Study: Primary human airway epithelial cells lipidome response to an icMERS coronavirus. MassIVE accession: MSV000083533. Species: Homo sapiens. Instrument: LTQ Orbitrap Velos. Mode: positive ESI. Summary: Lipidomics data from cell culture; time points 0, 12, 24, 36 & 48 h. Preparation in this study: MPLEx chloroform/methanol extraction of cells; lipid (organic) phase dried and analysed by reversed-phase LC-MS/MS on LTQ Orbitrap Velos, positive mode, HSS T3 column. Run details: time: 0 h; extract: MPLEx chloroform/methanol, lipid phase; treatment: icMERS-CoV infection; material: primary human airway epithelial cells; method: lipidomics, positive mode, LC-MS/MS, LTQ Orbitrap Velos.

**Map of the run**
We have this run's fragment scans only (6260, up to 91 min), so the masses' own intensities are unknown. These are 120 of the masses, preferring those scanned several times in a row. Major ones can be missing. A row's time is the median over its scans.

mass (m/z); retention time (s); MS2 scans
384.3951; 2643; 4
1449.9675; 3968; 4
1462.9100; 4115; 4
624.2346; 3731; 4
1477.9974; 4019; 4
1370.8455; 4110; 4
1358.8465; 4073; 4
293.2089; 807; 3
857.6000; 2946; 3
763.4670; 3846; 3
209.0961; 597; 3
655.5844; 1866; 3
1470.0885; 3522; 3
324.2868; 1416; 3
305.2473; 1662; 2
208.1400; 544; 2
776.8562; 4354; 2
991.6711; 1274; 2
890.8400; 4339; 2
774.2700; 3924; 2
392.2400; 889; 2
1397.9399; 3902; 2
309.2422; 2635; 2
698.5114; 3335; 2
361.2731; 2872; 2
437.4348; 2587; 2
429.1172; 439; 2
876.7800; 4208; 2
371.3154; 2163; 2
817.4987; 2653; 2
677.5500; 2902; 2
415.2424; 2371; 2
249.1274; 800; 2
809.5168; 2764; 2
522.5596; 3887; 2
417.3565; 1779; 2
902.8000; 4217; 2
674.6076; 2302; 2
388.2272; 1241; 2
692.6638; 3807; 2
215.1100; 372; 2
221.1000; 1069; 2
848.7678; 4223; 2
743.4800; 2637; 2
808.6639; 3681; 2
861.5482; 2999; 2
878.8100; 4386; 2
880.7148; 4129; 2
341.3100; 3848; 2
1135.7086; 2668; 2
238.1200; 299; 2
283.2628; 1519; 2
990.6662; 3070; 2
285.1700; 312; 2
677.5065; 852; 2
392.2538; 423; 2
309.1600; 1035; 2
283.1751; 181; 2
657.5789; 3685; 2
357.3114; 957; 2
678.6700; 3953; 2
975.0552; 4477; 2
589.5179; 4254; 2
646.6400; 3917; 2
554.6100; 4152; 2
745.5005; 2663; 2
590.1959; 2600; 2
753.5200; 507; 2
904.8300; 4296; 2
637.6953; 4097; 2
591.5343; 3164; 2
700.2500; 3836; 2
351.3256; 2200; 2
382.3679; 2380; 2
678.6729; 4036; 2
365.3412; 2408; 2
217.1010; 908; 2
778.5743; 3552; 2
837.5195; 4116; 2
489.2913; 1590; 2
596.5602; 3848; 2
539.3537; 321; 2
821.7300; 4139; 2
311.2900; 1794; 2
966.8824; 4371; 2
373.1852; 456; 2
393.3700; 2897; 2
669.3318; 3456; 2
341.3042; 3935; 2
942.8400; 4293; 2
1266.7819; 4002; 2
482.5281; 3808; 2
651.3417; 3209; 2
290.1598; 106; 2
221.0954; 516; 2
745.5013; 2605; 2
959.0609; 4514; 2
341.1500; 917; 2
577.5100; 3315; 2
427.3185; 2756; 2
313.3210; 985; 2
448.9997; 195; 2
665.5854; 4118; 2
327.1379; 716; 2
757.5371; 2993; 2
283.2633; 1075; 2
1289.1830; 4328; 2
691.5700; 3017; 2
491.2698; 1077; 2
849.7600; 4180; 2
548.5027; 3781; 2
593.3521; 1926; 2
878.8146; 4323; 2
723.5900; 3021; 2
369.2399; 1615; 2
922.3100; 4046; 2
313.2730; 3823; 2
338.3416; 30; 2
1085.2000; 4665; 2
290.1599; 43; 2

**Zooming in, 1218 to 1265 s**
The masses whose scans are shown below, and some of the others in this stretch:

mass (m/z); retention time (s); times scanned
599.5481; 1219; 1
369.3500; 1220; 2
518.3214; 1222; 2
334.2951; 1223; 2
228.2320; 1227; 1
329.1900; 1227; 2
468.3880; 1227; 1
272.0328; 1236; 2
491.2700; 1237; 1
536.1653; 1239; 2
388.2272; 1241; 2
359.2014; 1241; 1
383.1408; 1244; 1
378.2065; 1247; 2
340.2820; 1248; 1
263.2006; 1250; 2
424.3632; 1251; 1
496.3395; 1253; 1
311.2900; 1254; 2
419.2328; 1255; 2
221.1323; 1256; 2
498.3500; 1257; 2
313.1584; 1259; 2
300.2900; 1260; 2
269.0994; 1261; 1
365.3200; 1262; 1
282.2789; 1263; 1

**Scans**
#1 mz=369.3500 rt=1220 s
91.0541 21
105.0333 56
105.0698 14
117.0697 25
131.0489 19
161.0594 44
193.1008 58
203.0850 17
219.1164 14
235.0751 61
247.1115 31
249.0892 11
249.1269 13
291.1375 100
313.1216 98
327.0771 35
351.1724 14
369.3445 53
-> Low-mass fragments fit 117.0697 C9H9+, 105.0698 C8H9+, 91.0541 C7H7+. No formula scored well. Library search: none.

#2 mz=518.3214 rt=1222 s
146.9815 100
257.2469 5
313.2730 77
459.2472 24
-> A weak lead: LPC 16:0, C24H50NO7P, [M+Na]+. Estimated probability 0.63.
Fragment ions:
m/z 146.9815 C2H5NaO4P+
m/z 257.2469 C16H33O2+
m/z 313.2730 C19H37O3+
m/z 459.2472 C21H41NaO7P+ (C3H9N lost)

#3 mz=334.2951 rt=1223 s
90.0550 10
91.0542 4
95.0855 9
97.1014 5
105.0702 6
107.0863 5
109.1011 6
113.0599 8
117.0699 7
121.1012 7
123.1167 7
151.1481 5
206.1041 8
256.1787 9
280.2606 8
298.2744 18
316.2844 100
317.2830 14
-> Likely formula C18H39NO4 ([M+H]+, ion C18H40NO4+). Estimated probability 0.80.
Fragment ions:
m/z 90.0550 C3H8NO2+
m/z 91.0542 C7H7+
m/z 95.0855 C7H11+
m/z 97.1014 C7H13+
m/z 105.0702 C8H9+
m/z 107.0863 C8H11+
m/z 109.1011 C8H13+
m/z 113.0599 C6H9O2+
m/z 117.0699 C9H9+
m/z 121.1012 C9H13+
m/z 123.1167 C9H15+
m/z 151.1481 C11H19+
m/z 298.2744 C18H36NO2+ (2 H2O lost)
m/z 316.2844 C18H38NO3+ (H2O lost)

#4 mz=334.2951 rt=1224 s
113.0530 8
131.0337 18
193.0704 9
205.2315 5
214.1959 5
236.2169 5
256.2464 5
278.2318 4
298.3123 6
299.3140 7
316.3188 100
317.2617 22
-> Best ion formula, uncertain: C18H40NO4+. This scan alone may not settle the call. Some main peaks are unassigned, so the spectrum may be mixed.

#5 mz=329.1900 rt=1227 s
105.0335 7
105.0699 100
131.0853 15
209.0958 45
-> Likely formula C24H24O ([M+H]+, ion C24H25O+). Estimated probability 0.71.
Fragment ions:
m/z 105.0335 C7H5O+
m/z 105.0699 C8H9+
m/z 131.0853 C10H11+
m/z 209.0958 C15H13O+
Ranked candidates for C24H24O [M+H]+:
CC(CC(CC(=O)c1ccccc1)c1ccccc1)c1ccccc1 (in silico): 15%
something else: 85%

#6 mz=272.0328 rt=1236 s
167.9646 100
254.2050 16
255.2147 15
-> No formula scored well. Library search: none.

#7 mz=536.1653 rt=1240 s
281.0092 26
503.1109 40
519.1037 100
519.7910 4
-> Reads as siloxane background ion. This scan alone may not settle the call. Estimated probability 0.93.

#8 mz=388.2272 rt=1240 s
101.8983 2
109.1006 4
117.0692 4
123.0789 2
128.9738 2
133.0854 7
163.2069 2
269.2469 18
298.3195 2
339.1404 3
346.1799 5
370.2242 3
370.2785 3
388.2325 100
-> Mass differences fit C3H6 to 346.1799. Low-mass fragments fit 117.0692 C9H9+, 109.1006 C8H13+. No formula scored well. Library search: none.

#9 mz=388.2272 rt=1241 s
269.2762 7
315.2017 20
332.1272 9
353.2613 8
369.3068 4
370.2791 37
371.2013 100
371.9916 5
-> Best ion formula, uncertain: C26H30NO2+. This scan alone may not settle the call. Estimated probability 0.84.
Fragment ions:
m/z 371.2013 C26H27O2+ (NH3 lost)

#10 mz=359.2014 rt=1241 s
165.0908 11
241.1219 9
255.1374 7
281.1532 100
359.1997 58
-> Mass differences fit C6H6 to 281.1532. Tentative formulas, best first: C25H27O2+ 0.44. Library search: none.

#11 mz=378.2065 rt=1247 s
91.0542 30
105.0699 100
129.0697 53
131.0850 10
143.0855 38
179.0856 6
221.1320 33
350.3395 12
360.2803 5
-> Likely formula C24H24O3 ([M+NH4]+, ion C24H28NO3+). Estimated probability 0.71.
Fragment ions:
m/z 91.0542 C7H7+
m/z 105.0699 C8H9+
m/z 129.0697 C10H9+
m/z 131.0850 C10H11+
m/z 143.0855 C11H11+
m/z 179.0856 C14H11+
m/z 221.1320 C17H17+

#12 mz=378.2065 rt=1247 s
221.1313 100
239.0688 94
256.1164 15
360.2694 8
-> Best ion formula, uncertain: C24H28NO3+. This scan alone may not settle the call. Estimated probability 0.70.
Fragment ions:
m/z 221.1313 C17H17+
m/z 239.0688 C15H11O3+

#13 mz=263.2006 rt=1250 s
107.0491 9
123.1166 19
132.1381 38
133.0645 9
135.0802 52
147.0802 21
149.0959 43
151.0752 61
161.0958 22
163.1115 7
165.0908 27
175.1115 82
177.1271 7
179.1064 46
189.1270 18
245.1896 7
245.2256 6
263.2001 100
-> Composition C17H27O2+; not identified further. Estimated probability 0.99.
Fragment ions:
m/z 107.0491 C7H7O+
m/z 123.1166 C9H15+
m/z 133.0645 C9H9O+
m/z 135.0802 C9H11O+
m/z 147.0802 C10H11O+
m/z 149.0959 C10H13O+
m/z 151.0752 C9H11O2+
m/z 161.0958 C11H13O+
m/z 163.1115 C11H15O+
m/z 165.0908 C10H13O2+ (C7H14 lost)
m/z 175.1115 C12H15O+ (C5H12O lost)
m/z 177.1271 C12H17O+ (C5H10O lost)
m/z 179.1064 C11H15O2+ (C6H12 lost)
m/z 189.1270 C13H17O+ (C4H10O lost)
m/z 245.1896 C17H25O+ (H2O lost)
m/z 263.2001 C17H27O2+ precursor

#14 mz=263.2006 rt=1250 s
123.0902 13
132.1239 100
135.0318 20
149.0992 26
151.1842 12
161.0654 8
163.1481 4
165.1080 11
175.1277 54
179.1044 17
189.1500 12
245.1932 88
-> Composition C17H27O2+; not identified further. This scan alone may not settle the call. Some main peaks are unassigned, so the spectrum may be mixed.

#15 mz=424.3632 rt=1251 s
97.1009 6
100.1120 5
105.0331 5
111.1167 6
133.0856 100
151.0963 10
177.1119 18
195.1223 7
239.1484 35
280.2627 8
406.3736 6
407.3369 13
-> [M+NH4]+ of C22H46O6; probably Laureth-5, CCCCCCCCCCCCOCCOCCOCCOCCOCCO or a near isomer. Estimated probability 0.77.
Fragment ions:
m/z 97.1009 C7H13+
m/z 105.0331 C7H5O+
m/z 111.1167 C8H15+
m/z 151.0963 C6H15O4+
m/z 195.1223 C8H19O5+
m/z 239.1484 C10H23O6+
m/z 407.3369 C22H47O6+ (NH3 lost)

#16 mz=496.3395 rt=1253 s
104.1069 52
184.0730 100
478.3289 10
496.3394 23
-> LPC 16:0, C24H50NO7P, [M+H]+; lysophosphatidylcholine by its class-specific fragments.
Fragment ions:
m/z 104.1069 C5H14NO+
m/z 184.0730 C5H15NO4P+
m/z 478.3289 C24H49NO6P+ (H2O lost)
m/z 496.3394 C24H51NO7P+ precursor

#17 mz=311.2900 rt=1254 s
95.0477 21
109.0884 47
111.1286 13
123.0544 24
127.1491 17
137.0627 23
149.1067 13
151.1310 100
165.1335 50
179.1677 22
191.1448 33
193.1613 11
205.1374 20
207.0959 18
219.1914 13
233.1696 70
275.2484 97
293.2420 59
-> No formula scored well. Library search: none.

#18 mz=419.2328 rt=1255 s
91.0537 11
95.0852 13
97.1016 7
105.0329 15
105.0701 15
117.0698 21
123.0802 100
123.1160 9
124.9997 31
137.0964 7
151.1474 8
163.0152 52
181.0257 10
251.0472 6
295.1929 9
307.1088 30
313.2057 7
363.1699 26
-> Mass differences fit C4H8 to 363.1699. Low-mass fragments fit 151.1474 C11H19+, 137.0964 C9H13O+, 123.1160 C9H15+, 117.0698 C9H9+, 105.0701 C8H9+, 97.1016 C7H13+, 95.0852 C7H11+, 91.0537 C7H7+. Tentative formulas, best first: C24H36O4P+ 0.11. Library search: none.

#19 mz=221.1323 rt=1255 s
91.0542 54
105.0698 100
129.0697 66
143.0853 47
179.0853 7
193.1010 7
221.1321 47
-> Composition C17H17+; not identified further. Estimated probability 1.00.
Fragment ions:
m/z 91.0542 C7H7+
m/z 105.0698 C8H9+
m/z 129.0697 C10H9+ (C7H8 lost)
m/z 143.0853 C11H11+ (C6H6 lost)
m/z 179.0853 C14H11+ (C3H6 lost)
m/z 193.1010 C15H13+ (C2H4 lost)
m/z 221.1321 C17H17+ precursor

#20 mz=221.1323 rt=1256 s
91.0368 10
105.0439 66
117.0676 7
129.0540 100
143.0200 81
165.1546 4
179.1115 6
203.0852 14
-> Composition C17H17+; not identified further. This scan alone may not settle the call. Some main peaks are unassigned, so the spectrum may be mixed.

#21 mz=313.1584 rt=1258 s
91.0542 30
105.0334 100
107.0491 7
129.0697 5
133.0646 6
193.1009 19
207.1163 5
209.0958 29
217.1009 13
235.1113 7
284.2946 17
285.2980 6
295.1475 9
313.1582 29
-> Composition C23H21O+; not identified further. Estimated probability 0.99.
Fragment ions:
m/z 91.0542 C7H7+
m/z 105.0334 C7H5O+
m/z 107.0491 C7H7O+
m/z 129.0697 C10H9+
m/z 133.0646 C9H9O+
m/z 193.1009 C15H13+
m/z 207.1163 C16H15+
m/z 209.0958 C15H13O+
m/z 217.1009 C17H13+ (C6H8O lost)
m/z 235.1113 C17H15O+ (C6H6 lost)
m/z 295.1475 C23H19+ (H2O lost)
m/z 313.1582 C23H21O+ precursor

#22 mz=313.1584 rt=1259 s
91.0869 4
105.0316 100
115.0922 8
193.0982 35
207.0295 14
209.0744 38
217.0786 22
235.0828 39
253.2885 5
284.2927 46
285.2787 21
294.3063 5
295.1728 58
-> Composition C23H21O+; not identified further. This scan alone may not settle the call. Some main peaks are unassigned, so the spectrum may be mixed.

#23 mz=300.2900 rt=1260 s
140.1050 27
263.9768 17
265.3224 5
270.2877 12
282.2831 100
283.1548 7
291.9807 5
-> Composition C18H38NO2+; not identified further.

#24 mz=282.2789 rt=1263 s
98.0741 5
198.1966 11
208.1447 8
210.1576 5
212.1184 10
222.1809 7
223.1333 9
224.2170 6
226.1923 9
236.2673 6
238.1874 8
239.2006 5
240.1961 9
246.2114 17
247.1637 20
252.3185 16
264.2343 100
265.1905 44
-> Best ion formula, uncertain: C18H36NO+. Some main peaks are unassigned, so the spectrum may be mixed.

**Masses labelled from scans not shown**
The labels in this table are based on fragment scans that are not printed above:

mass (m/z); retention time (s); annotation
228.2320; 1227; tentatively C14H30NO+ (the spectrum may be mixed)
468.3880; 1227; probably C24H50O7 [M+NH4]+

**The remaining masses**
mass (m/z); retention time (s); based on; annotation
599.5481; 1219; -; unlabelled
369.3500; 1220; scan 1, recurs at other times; unlabelled (perhaps background, or a peak's tail)
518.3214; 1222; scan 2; tentatively LPC 16:0, C24H50NO7P [M+Na]+
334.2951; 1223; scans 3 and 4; probably C18H39NO4 [M+H]+
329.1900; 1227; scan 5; probably C24H24O [M+H]+
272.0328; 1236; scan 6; unlabelled
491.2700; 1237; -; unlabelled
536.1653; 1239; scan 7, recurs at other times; probably a siloxane background ion (perhaps background, or a peak's tail)
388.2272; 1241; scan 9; tentatively C26H30NO2+
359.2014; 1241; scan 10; unlabelled
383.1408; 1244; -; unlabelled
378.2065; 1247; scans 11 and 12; probably C24H24O3 [M+NH4]+
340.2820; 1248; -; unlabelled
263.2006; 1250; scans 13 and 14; C17H27O2+
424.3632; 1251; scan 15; likely Laureth-5 or an isomer, C22H46O6 [M+NH4]+, usually a lab contaminant
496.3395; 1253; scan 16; LPC 16:0, C24H50NO7P [M+H]+
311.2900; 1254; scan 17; unlabelled
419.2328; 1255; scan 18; unlabelled
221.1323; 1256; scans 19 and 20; C17H17+
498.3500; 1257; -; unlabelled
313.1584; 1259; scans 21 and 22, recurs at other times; C23H21O+ (perhaps background, or a peak's tail)
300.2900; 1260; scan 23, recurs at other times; probably C18H38NO2+ (perhaps background, or a peak's tail)
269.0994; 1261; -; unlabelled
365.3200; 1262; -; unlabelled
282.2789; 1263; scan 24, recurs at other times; tentatively C18H36NO+ (the spectrum may be mixed) (perhaps background, or a peak's tail)